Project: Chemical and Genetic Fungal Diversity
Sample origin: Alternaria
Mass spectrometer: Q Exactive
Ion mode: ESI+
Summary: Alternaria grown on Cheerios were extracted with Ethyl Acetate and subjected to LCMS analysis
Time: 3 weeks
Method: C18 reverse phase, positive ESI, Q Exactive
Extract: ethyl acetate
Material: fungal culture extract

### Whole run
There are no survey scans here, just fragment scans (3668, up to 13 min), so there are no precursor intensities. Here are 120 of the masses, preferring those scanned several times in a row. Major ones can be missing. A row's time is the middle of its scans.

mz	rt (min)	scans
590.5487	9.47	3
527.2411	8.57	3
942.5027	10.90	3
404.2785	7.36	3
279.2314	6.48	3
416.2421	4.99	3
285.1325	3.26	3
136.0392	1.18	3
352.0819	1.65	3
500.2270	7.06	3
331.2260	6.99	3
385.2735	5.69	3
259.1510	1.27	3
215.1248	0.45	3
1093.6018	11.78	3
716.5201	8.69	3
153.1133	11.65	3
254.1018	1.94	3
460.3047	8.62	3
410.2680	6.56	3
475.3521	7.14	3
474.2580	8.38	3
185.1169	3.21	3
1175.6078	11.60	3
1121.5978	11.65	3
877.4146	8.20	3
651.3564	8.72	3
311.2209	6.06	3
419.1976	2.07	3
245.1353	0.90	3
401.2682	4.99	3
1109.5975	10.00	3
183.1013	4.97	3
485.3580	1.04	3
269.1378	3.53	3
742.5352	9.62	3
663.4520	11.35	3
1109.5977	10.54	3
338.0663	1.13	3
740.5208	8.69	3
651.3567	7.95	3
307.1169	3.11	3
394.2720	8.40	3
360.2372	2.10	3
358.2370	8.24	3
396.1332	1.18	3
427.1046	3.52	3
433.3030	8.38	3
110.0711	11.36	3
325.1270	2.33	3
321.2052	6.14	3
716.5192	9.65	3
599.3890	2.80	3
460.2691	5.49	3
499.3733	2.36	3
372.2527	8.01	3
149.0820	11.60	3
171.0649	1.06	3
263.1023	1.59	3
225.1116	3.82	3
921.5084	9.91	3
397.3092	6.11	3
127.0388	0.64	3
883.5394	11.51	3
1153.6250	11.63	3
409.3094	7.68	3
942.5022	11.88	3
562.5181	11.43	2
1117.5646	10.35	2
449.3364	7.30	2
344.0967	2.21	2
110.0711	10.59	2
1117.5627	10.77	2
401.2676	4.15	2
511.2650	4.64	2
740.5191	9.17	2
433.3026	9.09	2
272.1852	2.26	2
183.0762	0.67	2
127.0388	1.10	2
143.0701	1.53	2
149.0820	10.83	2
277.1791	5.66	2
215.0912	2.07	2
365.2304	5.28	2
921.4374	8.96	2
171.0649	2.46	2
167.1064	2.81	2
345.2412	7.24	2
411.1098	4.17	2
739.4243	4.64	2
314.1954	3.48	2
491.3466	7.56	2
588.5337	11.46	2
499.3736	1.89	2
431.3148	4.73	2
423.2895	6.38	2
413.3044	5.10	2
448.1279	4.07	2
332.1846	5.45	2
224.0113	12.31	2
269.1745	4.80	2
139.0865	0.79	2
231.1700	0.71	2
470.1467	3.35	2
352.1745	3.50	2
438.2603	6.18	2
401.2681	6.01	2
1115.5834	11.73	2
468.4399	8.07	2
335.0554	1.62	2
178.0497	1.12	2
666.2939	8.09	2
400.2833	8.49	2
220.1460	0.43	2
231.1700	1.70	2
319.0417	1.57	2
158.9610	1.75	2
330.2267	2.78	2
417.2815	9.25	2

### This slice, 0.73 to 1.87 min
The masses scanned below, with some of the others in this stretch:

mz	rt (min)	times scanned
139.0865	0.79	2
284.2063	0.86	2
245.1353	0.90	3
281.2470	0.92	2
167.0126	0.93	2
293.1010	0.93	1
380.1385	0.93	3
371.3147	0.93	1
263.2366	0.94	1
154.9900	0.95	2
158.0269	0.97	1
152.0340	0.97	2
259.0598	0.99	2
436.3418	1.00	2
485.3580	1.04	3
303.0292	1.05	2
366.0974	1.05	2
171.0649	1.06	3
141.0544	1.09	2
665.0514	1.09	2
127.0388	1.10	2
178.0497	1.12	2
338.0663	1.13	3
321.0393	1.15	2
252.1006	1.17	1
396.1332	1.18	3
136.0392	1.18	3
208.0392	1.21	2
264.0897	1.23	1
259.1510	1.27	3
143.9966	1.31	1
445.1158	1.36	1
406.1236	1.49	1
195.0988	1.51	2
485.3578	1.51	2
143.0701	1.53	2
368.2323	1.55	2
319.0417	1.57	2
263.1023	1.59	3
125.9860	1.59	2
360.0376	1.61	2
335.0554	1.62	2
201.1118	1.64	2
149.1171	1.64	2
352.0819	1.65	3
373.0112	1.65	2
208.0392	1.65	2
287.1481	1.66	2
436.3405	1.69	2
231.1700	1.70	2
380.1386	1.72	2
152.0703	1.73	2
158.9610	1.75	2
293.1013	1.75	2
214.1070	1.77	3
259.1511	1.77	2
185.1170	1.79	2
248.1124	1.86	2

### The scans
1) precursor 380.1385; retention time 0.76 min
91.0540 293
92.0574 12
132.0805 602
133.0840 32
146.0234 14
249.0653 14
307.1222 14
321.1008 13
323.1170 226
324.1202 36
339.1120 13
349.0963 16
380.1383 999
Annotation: [M+H]+ of Benzomalvin B (C24H17N3O2); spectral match. CN1C(=O)c2ccccc2-n2c(nc3ccccc3c2=O)C1=Cc1ccccc1 Stereochemistry is not determined.

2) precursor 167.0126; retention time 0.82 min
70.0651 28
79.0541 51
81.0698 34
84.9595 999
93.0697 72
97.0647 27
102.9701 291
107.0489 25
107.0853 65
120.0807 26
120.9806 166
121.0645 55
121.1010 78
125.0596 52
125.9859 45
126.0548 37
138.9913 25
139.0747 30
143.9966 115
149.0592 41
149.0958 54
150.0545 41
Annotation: Likely inorganic or metal-containing ion. Estimated probability 0.80.

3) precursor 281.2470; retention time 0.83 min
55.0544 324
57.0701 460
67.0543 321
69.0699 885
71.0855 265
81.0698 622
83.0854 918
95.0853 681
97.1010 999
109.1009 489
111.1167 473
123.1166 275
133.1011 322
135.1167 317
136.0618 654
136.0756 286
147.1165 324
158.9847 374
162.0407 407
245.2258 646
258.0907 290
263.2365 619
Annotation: Assigned ions: 245.2258 C18H29+, 97.1010 C7H13+, 95.0853 C7H11+, 83.0854 C6H11+, 81.0698 C6H9+, 69.0699 C5H9+. Ion formula C18H33O2+; adduct and structure open. Estimated probability 1.00. Class: Fatty Acyls.

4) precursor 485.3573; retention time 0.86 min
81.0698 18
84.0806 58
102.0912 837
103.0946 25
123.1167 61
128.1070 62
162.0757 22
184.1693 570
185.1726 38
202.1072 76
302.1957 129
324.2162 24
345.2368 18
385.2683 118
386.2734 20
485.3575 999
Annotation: C26H49N2O6+; most likely C26H48N2O6 as [M+H]+. No structure assigned. Estimated probability 0.98. Class: Piperidines.
Possible structures for C26H48N2O6 [M+H]+ (probability): CC1(C)CC(OC(=O)CCC(=O)OC2CC(C)(C)N(CCO)C(C)(C)C2)CC(C)(C)N1CCO, p=0.49; CCON1C(C)(C)CC(OC(=O)CCC(=O)OC2CC(C)(C)N(OCC)C(C)(C)C2)CC1(C)C, p=0.05; other, p=0.46

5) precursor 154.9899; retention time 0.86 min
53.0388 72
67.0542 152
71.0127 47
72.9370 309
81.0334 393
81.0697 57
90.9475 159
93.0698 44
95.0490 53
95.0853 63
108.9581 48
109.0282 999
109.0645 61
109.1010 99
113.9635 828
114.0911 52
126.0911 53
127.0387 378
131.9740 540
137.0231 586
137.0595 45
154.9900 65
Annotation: Probably not a sample metabolite as such: iron adduct ion, FeC4H7N2O+. Estimated probability 0.93.

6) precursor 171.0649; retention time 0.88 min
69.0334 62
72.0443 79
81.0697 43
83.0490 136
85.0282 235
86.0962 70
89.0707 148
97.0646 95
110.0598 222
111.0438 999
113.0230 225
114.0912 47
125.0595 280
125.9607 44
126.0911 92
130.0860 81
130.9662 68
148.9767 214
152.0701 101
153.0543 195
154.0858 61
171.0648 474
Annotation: Neutral losses: H2O to 153.0543, CH2O2 to 125.0595, C2H4O2 to 111.0438. C8H11O4+; most likely C8H10O4 as [M+H]+. No structure assigned. Estimated probability 0.80.

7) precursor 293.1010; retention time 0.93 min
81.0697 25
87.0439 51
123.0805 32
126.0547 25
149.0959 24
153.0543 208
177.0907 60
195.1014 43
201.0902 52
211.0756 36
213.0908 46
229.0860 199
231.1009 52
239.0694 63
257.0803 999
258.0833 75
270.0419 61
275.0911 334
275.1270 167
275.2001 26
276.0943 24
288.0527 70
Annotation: Tentative: Altenuene (C15H16O6, [M+H]+), C1=C2c3cc(OC)cc(O)c3C(=O)OC2(C)CC(O)C1O, or a close isomer. Class: Organoheterocyclic compounds > Benzopyrans.

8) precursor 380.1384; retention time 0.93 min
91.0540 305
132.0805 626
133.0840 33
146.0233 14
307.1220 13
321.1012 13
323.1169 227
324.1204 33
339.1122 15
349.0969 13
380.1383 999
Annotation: [M+H]+, C24H17N3O2, CN1C(=O)c2ccccc2-n2c(nc3ccccc3c2=O)C1=Cc1ccccc1, Benzomalvin B [level 2] A positional isomer or stereoisomer could give the same spectrum. (Organoheterocyclic compounds / Pyrimidodiazepines)

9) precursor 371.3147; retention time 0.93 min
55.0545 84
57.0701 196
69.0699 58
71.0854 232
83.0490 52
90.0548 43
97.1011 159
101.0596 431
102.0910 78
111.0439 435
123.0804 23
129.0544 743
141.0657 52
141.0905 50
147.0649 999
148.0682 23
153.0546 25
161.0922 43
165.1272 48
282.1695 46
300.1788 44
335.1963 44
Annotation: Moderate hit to Di(2-ethylhexyl) adipate, CCCCC(CC)COC(=O)CCCCC(=O)OCC(CC)CCCC; C22H42O4 as [M+H]+. The formula is firmer than the structure. Belongs to Fatty Acyls.

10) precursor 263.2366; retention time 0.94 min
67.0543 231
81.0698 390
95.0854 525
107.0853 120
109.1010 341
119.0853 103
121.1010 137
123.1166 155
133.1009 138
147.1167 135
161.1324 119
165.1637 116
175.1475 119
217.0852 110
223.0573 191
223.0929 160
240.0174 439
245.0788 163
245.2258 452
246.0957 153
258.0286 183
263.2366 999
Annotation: Ion formula C18H31O+; adduct and structure open. Estimated probability 1.00.

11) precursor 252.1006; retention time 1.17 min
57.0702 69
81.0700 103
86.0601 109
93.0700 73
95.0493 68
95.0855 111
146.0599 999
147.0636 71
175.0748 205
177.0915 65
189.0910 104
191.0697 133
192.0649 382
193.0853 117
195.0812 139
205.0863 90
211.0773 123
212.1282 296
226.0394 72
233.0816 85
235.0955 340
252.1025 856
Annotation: Fragments with one fitting formula: 95.0855 C7H11+, 93.0700 C7H9+, 86.0601 C4H8NO+, 81.0700 C6H9+, 57.0702 C4H9+. No formula scored well. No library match.

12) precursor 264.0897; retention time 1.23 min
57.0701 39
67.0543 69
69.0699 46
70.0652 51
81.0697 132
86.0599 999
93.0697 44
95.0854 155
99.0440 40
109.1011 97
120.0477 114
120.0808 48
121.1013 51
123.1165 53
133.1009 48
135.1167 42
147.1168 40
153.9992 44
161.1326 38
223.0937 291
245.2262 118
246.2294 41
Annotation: Fragments with one fitting formula: 109.1011 C8H13+, 95.0854 C7H11+, 86.0599 C4H8NO+, 81.0697 C6H9+, 67.0543 C5H7+. Formula candidates: C10H18NO5S+, score 0.52. If right, neutral C10H17NO5S, [M+H]+. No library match.

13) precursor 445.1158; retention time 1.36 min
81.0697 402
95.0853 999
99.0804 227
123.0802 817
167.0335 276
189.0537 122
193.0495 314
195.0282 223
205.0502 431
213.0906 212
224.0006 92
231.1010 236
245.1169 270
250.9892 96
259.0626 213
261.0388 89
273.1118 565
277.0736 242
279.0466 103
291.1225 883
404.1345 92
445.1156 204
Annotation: C19H25O10S+; most likely C19H24O10S as [M+H]+. No structure assigned. Estimated probability 0.83. Class: Macrolides and analogues.
Possible structures for C19H24O10S [M+H]+ (probability): CC1CCCC(S(=O)(=O)CC(O)C(=O)O)CC(=O)c2c(O)cc(O)cc2CC(=O)O1 (in silico), p=0.15; other, p=0.85

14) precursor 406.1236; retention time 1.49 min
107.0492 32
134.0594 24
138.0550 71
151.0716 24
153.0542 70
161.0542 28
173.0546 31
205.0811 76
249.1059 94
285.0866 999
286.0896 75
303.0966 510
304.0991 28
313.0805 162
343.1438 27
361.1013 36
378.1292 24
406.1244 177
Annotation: Fragments with one fitting formula: 153.0542 C8H9O3+, 138.0550 C7H8NO2+. No formula scored well. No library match.

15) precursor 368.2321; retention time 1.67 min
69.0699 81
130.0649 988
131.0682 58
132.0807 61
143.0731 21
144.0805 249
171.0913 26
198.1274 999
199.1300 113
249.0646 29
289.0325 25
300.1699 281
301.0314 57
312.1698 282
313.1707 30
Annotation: Peaks explained: 312.1698 C18H22N3O2+, 300.1699 C17H22N3O2+, 198.1274 C14H16N+, 130.0649 C9H8N+. Level 3: related to the [M+H]+ ion of Tryprostatin B, CC(C)=CCc1[nH]c2ccccc2c1CC1NC(=O)C2CCCN2C1=O, with +CH4 (+16.0313 Da). That gives C22H29N3O2 ([M+H]+). The formula is firmer than the structure.

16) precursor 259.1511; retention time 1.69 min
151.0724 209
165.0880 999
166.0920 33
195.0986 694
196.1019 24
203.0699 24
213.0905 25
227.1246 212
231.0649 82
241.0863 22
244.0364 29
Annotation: C9H19N6O3+; most likely C9H18N6O3 as [M+H]+. No structure assigned. Estimated probability 0.97. Class: Triazines.
Possible structures for C9H18N6O3 [M+H]+ (probability): COCNc1nc(NCOC)nc(NCOC)n1, p=0.45; COCNc1nc(N)nc(N(COC)COC)n1, p=0.24; other, p=0.31

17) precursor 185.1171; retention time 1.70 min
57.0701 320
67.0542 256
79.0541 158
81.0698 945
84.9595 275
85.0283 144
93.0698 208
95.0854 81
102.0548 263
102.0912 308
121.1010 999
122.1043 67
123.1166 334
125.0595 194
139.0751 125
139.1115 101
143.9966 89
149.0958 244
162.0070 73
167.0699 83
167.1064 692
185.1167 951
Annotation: C10H17O3+; most likely C10H16O3 as [M+H]+. No structure assigned. Estimated probability 0.92.

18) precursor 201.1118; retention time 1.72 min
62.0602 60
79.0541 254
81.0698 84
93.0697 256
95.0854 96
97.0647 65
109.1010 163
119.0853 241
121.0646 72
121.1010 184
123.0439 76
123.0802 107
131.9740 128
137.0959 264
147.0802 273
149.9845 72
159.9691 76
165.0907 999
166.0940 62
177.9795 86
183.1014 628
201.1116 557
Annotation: Assigned product ions: 183.1014 C10H15O3+, 165.0907 C10H13O2+, 147.0802 C10H11O+, 137.0959 C9H13O+. Ion formula C10H17O4+; adduct and structure open. Estimated probability 1.00.

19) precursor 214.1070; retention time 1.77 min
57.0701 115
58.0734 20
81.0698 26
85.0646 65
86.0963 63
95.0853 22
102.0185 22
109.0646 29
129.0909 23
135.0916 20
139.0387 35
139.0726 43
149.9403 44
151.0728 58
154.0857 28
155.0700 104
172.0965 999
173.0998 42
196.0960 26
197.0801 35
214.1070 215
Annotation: Ion formula C10H16NO4+; adduct and structure open. Estimated probability 1.00.

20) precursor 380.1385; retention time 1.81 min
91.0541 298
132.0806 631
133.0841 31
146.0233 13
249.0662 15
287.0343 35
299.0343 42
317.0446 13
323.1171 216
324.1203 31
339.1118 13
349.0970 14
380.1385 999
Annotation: [M+H]+, C24H17N3O2, CN1C(=O)c2ccccc2-n2c(nc3ccccc3c2=O)C1=Cc1ccccc1, Benzomalvin B [level 2]

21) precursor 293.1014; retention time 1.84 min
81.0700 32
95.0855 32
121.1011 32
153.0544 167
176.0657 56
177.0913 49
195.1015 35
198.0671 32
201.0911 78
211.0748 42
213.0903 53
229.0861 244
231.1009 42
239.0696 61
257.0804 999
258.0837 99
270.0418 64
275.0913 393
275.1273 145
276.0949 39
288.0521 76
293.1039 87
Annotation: Fragments: 275.0913 C15H15O5+, 257.0804 C15H13O4+, 239.0696 C15H11O3+, 229.0861 C14H13O3+, 213.0903 C14H13O2+, 201.0911 C13H13O2+. [M+H]+ of C15H16O6. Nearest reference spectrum Altenuene, CC12CC(O)C(O)C=C1c1cc(OC)cc(O)c1C(=O)O2; the fit is partial, so an isomer is as likely.

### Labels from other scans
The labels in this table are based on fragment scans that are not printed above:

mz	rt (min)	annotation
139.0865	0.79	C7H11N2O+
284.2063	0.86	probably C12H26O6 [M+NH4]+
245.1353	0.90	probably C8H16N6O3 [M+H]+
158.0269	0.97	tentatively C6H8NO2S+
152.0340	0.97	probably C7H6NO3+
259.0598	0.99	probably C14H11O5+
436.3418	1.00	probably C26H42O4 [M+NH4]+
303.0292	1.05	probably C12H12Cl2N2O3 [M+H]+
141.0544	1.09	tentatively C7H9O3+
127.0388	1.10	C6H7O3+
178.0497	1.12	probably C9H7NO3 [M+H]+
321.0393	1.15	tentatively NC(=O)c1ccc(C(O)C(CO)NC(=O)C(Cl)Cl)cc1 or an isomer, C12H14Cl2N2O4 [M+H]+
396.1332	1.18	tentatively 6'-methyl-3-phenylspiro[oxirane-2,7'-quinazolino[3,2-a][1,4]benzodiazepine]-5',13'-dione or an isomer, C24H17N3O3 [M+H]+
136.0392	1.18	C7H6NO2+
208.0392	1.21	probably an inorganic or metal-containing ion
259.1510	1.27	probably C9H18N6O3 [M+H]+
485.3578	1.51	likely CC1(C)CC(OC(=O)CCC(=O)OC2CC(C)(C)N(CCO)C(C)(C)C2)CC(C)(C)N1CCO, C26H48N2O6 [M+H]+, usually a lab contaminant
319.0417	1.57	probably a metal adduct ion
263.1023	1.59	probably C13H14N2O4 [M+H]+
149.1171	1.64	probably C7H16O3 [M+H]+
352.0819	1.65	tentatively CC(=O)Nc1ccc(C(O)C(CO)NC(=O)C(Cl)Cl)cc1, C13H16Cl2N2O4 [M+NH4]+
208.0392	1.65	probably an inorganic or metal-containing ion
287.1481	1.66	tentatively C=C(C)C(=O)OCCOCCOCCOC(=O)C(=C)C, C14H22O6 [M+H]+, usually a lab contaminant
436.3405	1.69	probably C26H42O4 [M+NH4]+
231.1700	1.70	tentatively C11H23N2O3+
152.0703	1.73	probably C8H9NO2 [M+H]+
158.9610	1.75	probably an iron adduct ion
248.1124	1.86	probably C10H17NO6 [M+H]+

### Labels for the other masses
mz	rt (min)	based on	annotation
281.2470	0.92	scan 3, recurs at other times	C18H33O2+ (perhaps background, or a peak's tail)
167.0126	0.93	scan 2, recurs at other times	probably an inorganic or metal-containing ion (perhaps background, or a peak's tail)
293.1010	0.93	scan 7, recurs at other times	tentatively Altenuene or an isomer, C15H16O6 [M+H]+ (perhaps background, or a peak's tail)
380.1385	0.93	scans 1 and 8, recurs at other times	putatively Benzomalvin B, C24H17N3O2 [M+H]+ (perhaps background, or a peak's tail)
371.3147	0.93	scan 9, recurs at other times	tentatively Di(2-ethylhexyl) adipate or an isomer, C22H42O4 [M+H]+, usually a lab contaminant (perhaps background, or a peak's tail)
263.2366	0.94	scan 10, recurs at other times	C18H31O+ (perhaps background, or a peak's tail)
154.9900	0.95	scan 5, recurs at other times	probably an iron adduct ion (perhaps background, or a peak's tail)
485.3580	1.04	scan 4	probably C26H48N2O6 [M+H]+
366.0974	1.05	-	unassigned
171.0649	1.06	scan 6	probably C8H10O4 [M+H]+
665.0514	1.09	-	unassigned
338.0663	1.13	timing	probably [M+NH4]+ of the molecule that gives 321.0393 (tentatively NC(=O)c1ccc(C(O)C(CO)NC(=O)C(Cl)Cl)cc1 or an isomer)
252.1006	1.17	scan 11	unassigned
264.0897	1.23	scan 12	unassigned
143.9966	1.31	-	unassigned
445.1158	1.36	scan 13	probably C19H24O10S [M+H]+
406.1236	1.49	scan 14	unassigned
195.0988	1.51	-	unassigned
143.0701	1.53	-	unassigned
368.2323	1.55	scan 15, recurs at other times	probably C22H29N3O2 [M+H]+ (perhaps background, or a peak's tail)
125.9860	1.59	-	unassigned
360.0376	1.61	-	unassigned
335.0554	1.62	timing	probably [M+H]+ of the molecule that gives 352.0819 (tentatively CC(=O)Nc1ccc(C(O)C(CO)NC(=O)C(Cl)Cl)cc1)
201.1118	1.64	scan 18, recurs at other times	C10H17O4+ (perhaps background, or a peak's tail)
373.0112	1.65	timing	probably [M+K]+ of the molecule that gives 352.0819 (tentatively CC(=O)Nc1ccc(C(O)C(CO)NC(=O)C(Cl)Cl)cc1)
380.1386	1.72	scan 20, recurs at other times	putatively Benzomalvin B, C24H17N3O2 [M+H]+ (perhaps background, or a peak's tail)
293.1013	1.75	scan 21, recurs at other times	tentatively Altenuene or an isomer, C15H16O6 [M+H]+ (perhaps background, or a peak's tail)
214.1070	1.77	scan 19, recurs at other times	C10H16NO4+ (perhaps background, or a peak's tail)
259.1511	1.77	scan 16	probably C9H18N6O3 [M+H]+
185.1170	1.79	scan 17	probably C10H16O3 [M+H]+

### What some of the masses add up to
- At 1.15 min, 2 masses probably come from one molecule, tentatively NC(=O)c1ccc(C(O)C(CO)NC(=O)C(Cl)Cl)cc1 or an isomer (C12H14Cl2N2O4): 321.0393 [M+H]+ and 338.0663 [M+NH4]+.
- At 1.65 min, 3 masses probably come from one molecule, tentatively CC(=O)Nc1ccc(C(O)C(CO)NC(=O)C(Cl)Cl)cc1 (C13H16Cl2N2O4): 352.0819 [M+NH4]+, 335.0554 [M+H]+ and 373.0112 [M+K]+.